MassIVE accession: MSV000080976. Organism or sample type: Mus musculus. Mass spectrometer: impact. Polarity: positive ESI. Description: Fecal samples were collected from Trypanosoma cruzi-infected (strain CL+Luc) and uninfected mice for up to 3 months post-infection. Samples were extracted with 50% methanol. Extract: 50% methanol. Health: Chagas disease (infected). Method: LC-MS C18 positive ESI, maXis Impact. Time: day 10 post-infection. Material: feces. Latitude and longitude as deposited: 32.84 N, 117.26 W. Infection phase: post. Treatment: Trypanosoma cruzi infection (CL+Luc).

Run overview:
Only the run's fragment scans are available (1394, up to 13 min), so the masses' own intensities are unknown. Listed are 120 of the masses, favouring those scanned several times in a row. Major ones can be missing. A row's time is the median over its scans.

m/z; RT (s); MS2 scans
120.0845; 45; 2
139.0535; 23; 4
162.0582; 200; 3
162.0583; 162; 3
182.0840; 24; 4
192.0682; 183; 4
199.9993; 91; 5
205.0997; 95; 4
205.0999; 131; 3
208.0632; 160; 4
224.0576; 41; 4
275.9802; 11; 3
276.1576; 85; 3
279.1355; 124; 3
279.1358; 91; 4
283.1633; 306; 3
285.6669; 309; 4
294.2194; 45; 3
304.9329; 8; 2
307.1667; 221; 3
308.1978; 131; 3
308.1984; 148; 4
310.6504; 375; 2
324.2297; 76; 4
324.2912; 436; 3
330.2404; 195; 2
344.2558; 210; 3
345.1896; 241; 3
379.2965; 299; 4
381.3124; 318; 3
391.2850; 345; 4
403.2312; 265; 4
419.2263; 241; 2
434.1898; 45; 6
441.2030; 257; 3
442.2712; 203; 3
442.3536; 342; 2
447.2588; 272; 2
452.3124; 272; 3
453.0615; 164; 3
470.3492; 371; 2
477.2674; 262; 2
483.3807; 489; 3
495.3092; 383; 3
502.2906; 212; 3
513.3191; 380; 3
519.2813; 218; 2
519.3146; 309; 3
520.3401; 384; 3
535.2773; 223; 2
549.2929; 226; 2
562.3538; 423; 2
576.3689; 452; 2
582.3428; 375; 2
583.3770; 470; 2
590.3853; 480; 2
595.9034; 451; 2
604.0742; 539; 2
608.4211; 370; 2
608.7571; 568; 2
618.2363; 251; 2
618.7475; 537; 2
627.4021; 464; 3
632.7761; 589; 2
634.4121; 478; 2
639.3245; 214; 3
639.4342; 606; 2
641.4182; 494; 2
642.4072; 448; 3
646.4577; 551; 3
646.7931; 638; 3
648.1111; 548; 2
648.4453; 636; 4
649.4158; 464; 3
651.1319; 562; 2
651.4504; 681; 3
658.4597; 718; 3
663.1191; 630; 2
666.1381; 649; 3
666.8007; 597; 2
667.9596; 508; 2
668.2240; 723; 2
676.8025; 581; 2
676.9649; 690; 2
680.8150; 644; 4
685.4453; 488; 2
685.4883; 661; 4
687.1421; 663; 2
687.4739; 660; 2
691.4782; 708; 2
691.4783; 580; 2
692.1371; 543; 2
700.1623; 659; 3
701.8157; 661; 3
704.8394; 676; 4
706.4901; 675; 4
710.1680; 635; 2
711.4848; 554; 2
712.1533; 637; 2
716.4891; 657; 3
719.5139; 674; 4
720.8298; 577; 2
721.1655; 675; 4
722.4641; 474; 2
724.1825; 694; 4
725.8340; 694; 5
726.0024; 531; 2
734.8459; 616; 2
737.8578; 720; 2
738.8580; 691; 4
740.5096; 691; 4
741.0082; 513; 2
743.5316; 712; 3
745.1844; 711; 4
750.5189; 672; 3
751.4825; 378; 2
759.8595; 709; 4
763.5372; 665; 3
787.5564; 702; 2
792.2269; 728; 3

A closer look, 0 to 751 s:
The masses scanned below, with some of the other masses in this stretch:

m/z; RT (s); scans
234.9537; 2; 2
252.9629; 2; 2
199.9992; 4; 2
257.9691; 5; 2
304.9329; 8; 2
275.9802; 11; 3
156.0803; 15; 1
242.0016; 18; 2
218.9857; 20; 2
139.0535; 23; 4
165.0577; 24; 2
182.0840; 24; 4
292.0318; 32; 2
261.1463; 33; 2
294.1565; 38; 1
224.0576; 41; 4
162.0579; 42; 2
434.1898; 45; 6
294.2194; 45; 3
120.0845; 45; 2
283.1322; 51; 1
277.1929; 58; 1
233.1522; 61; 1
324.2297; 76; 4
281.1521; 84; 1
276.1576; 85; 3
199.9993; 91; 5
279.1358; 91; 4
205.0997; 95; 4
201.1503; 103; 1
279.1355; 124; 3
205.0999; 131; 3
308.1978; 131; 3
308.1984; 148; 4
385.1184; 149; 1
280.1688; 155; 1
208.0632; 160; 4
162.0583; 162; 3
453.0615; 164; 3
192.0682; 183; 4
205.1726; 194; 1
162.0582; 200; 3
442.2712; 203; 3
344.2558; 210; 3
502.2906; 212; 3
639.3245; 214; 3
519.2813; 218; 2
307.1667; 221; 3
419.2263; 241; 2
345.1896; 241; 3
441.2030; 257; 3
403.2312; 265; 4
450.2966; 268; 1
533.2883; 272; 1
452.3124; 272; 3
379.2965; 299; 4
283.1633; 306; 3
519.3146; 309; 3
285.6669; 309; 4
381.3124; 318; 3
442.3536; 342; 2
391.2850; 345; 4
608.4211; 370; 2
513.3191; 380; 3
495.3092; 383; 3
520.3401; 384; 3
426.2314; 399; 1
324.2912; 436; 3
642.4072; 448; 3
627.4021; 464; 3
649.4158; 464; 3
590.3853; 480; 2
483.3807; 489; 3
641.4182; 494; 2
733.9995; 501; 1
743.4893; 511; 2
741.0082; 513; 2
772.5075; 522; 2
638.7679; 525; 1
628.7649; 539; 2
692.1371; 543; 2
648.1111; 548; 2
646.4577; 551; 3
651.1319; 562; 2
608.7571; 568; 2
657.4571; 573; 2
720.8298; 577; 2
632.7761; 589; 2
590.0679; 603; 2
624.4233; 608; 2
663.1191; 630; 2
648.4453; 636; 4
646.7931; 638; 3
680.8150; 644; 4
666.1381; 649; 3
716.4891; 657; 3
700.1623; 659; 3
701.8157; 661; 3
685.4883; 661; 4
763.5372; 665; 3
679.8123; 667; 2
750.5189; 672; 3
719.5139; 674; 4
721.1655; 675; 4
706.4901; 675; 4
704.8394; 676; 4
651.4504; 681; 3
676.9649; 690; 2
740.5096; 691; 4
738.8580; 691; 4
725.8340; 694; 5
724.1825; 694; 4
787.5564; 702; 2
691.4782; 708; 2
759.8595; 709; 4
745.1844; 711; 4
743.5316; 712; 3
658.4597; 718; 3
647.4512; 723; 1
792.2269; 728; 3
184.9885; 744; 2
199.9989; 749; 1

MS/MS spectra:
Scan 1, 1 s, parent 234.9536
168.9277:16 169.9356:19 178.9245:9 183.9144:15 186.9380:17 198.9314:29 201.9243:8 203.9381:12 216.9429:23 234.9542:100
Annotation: Reads as inorganic or metal-containing ion.

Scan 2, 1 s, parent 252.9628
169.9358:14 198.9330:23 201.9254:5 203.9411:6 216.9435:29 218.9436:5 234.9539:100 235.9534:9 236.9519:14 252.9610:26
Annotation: Reads as inorganic or metal-containing ion.

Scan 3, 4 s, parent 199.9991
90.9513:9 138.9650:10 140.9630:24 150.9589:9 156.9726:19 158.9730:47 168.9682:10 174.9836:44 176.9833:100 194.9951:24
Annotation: Reads as inorganic or metal-containing ion.

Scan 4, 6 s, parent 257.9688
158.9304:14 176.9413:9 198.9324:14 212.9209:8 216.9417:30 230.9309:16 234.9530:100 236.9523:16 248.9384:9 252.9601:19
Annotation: Reads as inorganic or metal-containing ion.

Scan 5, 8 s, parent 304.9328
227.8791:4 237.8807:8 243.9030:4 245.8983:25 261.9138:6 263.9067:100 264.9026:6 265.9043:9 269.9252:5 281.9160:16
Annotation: Reads as inorganic or metal-containing ion.

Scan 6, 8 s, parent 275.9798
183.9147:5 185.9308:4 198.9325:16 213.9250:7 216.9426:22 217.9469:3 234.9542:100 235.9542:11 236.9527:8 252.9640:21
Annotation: Reads as inorganic or metal-containing ion.

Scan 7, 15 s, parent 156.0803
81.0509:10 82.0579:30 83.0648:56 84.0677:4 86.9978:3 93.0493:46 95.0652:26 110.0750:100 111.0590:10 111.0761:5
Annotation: Losses from the precursor: CH3NO to 111.0590, CH2O2 to 110.0750.

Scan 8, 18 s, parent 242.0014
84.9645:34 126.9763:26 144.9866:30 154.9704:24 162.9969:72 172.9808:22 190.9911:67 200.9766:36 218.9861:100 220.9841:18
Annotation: Reads as inorganic or metal-containing ion.

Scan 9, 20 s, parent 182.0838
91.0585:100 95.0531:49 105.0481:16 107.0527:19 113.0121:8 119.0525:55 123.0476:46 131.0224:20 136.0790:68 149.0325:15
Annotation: Losses from the precursor: CH2O2 to 136.0790, C2H5NO2 to 107.0527.

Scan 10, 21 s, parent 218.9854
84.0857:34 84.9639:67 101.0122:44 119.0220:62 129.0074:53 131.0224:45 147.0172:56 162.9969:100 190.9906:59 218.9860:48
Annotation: Best ion formula, uncertain: C7H4N2NaO3S+. The call may need more than this one scan.

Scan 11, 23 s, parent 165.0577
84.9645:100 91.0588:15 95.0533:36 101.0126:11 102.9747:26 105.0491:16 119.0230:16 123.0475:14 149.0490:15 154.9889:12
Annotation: Losses from the precursor: C2H2O to 123.0475, C2H2O3 to 91.0588.

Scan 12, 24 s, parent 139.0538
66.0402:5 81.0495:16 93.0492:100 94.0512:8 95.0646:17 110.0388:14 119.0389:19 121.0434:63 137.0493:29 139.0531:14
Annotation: Candidate ion formulas, none certain: C3H11N2O2S+, score 0.57. Top candidate: [M+H]+ of C3H10N2O2S. Under C3H11N2O2S+: assigned ions: 121.0434 C3H9N2OS+, 93.0492 C2H9N2S+. Losses from the precursor: H2O to 121.0434, CO2 to 95.0646, CH2O2 to 93.0492.

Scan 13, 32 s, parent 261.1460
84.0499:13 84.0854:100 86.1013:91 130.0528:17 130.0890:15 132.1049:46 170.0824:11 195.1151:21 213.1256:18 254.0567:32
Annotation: Losses from the precursor: C3H9NO2 to 170.0824, C5H7NO3 to 132.1049.

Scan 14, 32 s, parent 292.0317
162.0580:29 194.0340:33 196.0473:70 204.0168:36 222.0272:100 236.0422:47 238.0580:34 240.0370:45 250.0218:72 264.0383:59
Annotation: Probably not a sample metabolite as such: calcium adduct ion, CaC12H14NO3S+.

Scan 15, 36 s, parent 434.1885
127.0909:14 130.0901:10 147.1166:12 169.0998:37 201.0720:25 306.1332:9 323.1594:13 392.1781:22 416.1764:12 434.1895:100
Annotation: C17H32N5O4S2+; most likely C17H31N5O4S2 as [M+H]+. No structure assigned. This scan alone may not settle the call.
Peak formulas, by exact mass:
  169.0998 = C8H13N2O2+
  306.1332 = C12H24N3O2S2+
  434.1895 = C17H32N5O4S2+ precursor

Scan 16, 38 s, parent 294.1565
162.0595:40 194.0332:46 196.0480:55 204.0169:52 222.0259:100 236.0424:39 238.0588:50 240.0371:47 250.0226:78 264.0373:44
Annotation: Probably not a sample metabolite as such: calcium adduct ion, CaC9H26N4O4+.

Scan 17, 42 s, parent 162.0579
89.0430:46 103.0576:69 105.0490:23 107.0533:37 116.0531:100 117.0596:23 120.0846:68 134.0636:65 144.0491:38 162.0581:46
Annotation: Best ion formula, uncertain: C6H12NO2S+. This scan alone may not settle the call.
Peak formulas, by exact mass:
  89.0430 = C4H9S+ (C2H3NO2 lost)
  103.0576 = C5H11S+ (CHNO2 lost)
  107.0533 = C4H11OS+ (C2HNO lost)
  116.0531 = C5H10NS+ (CH2O2 lost)
  134.0636 = C5H12NOS+ (CO lost)
  144.0491 = C6H10NOS+ (H2O lost)
  162.0581 = C6H12NO2S+ precursor

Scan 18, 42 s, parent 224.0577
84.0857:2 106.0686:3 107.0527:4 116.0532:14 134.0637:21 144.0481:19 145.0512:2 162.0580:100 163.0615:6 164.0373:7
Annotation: C10H10NO5+; most likely C10H9NO5 as [M+H]+. No structure assigned. This scan alone may not settle the call.
Peak formulas, by exact mass:
  162.0580 = C9H8NO2+ (CH2O3 lost)
  164.0373 = C8H6NO3+ (C2H4O2 lost)
Chance of each structure for C10H9NO5 [M+H]+:
  0.37 2,3-dihydro-3,5-dihydroxy-2-oxo-3-indoleacetic acid, O=C(O)CC1(O)C(=O)Nc2ccc(O)cc21
  0.63 not listed

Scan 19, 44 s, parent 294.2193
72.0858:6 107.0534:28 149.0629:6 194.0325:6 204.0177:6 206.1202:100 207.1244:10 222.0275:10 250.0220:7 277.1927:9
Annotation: Best ion formula, uncertain: C16H28N3O2+.
Peak formulas, by exact mass:
  206.1202 = C12H16NO2+ (C4H12N2 lost)
  277.1927 = C16H25N2O2+ (NH3 lost)
Chance of each structure for C16H27N3O2 [M+H]+:
  0.15 NCCCCNCCCNC(=O)CCc1ccc(O)cc1 (in silico)
  0.85 not listed

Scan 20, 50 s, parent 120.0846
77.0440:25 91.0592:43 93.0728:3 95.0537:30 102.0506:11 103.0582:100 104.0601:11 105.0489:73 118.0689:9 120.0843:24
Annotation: Best ion formula, uncertain: C5H14NS+. The call may need more than this one scan.
Peak formulas, by exact mass:
  77.0440 = C3H9S+ (C2H5N lost)
  91.0592 = C4H11S+ (CH3N lost)
  103.0582 = C5H11S+ (NH3 lost)
  120.0843 = C5H14NS+ precursor

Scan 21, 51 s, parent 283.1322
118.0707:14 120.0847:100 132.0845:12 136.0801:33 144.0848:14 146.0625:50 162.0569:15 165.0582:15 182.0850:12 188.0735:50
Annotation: Best ion formula, uncertain: C13H19N2O5+. This scan alone may not settle the call. Much of the strong signal is not assigned to this ion.

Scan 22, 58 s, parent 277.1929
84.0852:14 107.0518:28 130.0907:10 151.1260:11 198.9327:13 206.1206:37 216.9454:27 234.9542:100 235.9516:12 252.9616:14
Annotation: Not annotated.

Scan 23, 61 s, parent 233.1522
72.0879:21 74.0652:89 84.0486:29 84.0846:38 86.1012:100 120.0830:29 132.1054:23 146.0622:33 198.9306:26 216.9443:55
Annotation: Composition C10H21N2O4+; not identified further. This scan alone may not settle the call. Much of the strong signal is not assigned to this ion.

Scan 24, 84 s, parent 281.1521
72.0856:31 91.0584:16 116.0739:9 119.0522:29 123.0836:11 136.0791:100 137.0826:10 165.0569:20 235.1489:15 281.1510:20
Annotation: C14H21N2O4+; most likely C14H20N2O4 as [M+H]+. No structure assigned. Much of the strong signal is not assigned to this ion.

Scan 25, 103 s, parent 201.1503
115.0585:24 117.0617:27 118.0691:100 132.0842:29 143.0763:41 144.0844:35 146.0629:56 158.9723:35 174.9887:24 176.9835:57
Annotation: No confident match or formula.

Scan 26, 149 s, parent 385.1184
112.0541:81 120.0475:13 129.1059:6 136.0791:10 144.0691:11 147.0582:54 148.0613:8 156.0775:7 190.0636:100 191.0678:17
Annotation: Candidate ion formulas, none certain: C15H21N4O6S+, score 0.09.

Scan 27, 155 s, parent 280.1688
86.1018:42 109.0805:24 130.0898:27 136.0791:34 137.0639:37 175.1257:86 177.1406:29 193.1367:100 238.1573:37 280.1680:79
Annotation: No annotation.

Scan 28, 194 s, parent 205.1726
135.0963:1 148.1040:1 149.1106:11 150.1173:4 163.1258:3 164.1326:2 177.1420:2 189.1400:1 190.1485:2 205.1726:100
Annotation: Losses from the precursor: C2H4 to 177.1420, C3H6 to 163.1258, C4H8 to 149.1106.

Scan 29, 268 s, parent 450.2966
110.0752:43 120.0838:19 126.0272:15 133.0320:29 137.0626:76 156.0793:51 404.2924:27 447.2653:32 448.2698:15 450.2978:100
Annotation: Best ion formula, uncertain: C24H40N3O5+. This scan alone may not settle the call.

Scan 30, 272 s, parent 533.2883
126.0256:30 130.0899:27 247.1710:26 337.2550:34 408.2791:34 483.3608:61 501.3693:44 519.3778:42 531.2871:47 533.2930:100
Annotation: Unknown.

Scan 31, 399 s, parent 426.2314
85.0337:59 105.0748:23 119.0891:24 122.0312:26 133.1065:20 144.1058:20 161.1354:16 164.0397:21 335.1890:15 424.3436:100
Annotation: No annotation.

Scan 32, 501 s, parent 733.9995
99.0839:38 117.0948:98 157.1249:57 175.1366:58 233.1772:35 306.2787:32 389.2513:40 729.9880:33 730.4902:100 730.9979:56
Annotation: No confident match or formula.

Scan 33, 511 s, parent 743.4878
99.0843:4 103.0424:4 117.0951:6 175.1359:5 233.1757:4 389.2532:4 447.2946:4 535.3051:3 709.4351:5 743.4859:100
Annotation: No confident match or formula.

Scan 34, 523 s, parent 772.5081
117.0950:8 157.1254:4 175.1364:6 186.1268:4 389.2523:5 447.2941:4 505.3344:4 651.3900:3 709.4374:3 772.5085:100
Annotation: Unknown.

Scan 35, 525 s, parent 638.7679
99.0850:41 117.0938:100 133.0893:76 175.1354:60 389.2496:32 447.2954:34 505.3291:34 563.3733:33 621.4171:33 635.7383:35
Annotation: No confident match or formula.

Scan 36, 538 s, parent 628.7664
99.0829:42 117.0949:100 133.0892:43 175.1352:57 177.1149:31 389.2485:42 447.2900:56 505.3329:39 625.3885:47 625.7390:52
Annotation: Unknown.

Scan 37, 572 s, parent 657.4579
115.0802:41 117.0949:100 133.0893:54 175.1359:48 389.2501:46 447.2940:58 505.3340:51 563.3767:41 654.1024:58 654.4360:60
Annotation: Best ion formula, uncertain: C34H66NaO10+. The call may need more than this one scan. Much of the strong signal is not assigned to this ion.

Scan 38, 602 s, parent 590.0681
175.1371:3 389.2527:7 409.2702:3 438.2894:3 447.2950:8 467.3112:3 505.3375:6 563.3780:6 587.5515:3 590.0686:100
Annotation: Reads as inorganic or metal-containing ion. This scan alone may not settle the call.

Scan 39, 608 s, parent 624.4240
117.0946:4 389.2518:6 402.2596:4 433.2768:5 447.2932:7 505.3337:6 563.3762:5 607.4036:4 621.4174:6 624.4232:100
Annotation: Candidate ion formulas, none certain: C31H63NO9P+, score 0.32. Losses from the precursor: NH3 to 607.4036.

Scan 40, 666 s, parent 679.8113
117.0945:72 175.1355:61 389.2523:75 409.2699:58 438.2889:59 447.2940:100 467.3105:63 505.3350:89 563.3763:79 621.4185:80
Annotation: No annotation.

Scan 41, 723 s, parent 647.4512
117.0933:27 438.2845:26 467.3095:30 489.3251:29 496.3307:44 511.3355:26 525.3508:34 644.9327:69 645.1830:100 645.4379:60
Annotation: No confident match or formula.

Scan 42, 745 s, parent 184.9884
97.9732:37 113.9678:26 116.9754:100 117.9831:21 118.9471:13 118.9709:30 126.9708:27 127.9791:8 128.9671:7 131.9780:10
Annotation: Reads as inorganic or metal-containing ion.

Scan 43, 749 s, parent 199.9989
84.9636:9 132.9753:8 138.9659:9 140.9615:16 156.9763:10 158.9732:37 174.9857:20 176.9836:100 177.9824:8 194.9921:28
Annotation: Reads as inorganic or metal-containing ion.

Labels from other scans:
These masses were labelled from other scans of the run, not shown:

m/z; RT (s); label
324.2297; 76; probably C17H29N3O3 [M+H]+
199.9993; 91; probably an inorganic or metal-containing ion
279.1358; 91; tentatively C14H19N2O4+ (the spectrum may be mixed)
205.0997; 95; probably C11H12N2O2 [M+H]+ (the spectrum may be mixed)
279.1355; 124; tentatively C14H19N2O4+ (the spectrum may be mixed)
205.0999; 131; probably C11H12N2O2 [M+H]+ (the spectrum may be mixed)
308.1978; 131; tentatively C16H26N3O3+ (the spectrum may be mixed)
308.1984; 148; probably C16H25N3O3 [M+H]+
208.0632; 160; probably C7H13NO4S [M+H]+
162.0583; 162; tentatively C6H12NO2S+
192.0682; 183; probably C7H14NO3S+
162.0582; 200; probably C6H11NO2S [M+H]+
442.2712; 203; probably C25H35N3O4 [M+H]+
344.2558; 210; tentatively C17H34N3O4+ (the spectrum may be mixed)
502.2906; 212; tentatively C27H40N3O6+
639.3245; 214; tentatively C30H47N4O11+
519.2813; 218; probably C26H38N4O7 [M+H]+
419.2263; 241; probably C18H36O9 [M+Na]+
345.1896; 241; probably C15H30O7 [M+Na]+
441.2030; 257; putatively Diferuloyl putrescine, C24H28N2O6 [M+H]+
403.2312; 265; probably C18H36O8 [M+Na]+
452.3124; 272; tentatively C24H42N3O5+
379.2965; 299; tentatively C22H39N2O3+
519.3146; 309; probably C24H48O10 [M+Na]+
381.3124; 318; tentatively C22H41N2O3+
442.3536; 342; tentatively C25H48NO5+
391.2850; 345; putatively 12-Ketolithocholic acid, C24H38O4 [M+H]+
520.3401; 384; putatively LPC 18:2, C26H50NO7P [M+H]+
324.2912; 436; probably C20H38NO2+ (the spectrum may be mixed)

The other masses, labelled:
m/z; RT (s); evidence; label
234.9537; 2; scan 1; probably an inorganic or metal-containing ion
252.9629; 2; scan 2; probably an inorganic or metal-containing ion
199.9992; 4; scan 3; probably an inorganic or metal-containing ion
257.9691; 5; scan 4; probably an inorganic or metal-containing ion
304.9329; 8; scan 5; probably an inorganic or metal-containing ion
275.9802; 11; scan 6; probably an inorganic or metal-containing ion
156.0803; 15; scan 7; unknown
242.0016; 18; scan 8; probably an inorganic or metal-containing ion
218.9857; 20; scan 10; tentatively C7H4N2NaO3S+
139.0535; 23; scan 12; unknown
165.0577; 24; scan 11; unknown
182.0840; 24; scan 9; unknown
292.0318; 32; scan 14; probably a calcium adduct ion
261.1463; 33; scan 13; unknown
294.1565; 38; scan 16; probably a calcium adduct ion
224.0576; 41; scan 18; probably C10H9NO5 [M+H]+
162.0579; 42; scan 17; tentatively C6H12NO2S+
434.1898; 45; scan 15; probably C17H31N5O4S2 [M+H]+
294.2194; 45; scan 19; tentatively C16H28N3O2+
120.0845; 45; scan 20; tentatively C5H14NS+
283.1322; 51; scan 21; tentatively C13H19N2O5+ (the spectrum may be mixed)
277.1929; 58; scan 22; unknown
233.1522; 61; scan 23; probably C10H21N2O4+ (the spectrum may be mixed)
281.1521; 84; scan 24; probably C14H20N2O4 [M+H]+ (the spectrum may be mixed)
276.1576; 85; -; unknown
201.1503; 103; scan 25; unknown
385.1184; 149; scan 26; unknown
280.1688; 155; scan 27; unknown
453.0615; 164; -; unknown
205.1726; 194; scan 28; unknown
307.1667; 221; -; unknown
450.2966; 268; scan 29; tentatively C24H40N3O5+
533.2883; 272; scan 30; unknown
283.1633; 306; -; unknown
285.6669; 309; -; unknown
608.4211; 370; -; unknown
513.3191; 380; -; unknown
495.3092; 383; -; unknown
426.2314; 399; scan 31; unknown
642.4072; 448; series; probably a PEG-type polymer or detergent, in a series with steps of C2H4O
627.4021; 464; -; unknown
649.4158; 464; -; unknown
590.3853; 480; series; probably a PEG-type polymer or detergent, in a series with steps of C2H4O
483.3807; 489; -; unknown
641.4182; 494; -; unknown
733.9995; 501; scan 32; unknown
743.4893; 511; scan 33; unknown
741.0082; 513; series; probably a PEG-type polymer or detergent, in a series with steps of C2H4O
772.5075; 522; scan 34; unknown
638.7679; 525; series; probably a PEG-type polymer or detergent, in a series with steps of C2H4O
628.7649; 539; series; probably a PEG-type polymer or detergent, in a series with steps of C2H4O
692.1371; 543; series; probably a PEG-type polymer or detergent, in a series with steps of C2H4O
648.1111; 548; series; probably a PEG-type polymer or detergent, in a series with steps of C2H4O
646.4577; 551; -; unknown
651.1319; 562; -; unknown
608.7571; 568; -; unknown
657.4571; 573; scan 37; tentatively C34H66NaO10+ (the spectrum may be mixed), in a PEG-type series, so probably a contaminant
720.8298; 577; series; probably a PEG-type polymer or detergent, in a series with steps of C2H4O
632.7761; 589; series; probably a PEG-type polymer or detergent, in a series with steps of C2H4O
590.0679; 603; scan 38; probably an inorganic or metal-containing ion
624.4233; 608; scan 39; unknown
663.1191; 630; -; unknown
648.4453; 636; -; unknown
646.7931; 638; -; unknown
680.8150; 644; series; probably a PEG-type polymer or detergent, in a series with steps of C2H4O
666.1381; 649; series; probably a PEG-type polymer or detergent, in a series with steps of C2H4O
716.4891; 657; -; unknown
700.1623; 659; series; probably a PEG-type polymer or detergent, in a series with steps of C2H4O
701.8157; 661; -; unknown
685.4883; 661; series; probably a PEG-type polymer or detergent, in a series with steps of C2H4O
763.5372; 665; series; probably a PEG-type polymer or detergent, in a series with steps of C2H4O
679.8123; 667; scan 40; unknown
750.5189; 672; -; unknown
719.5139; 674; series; probably a PEG-type polymer or detergent, in a series with steps of C2H4O
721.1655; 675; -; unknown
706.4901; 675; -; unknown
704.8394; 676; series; probably a PEG-type polymer or detergent, in a series with steps of C2H4O
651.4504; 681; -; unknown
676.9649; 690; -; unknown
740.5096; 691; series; probably a PEG-type polymer or detergent, in a series with steps of C2H4O
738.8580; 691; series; probably a PEG-type polymer or detergent, in a series with steps of C2H4O
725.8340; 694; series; probably a PEG-type polymer or detergent, in a series with steps of C2H4O
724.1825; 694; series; probably a PEG-type polymer or detergent, in a series with steps of C2H4O
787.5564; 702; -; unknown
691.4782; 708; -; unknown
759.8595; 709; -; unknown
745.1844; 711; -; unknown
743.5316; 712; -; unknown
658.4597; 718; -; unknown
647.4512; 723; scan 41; unknown
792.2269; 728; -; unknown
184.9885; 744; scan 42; probably an inorganic or metal-containing ion
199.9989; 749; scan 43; probably an inorganic or metal-containing ion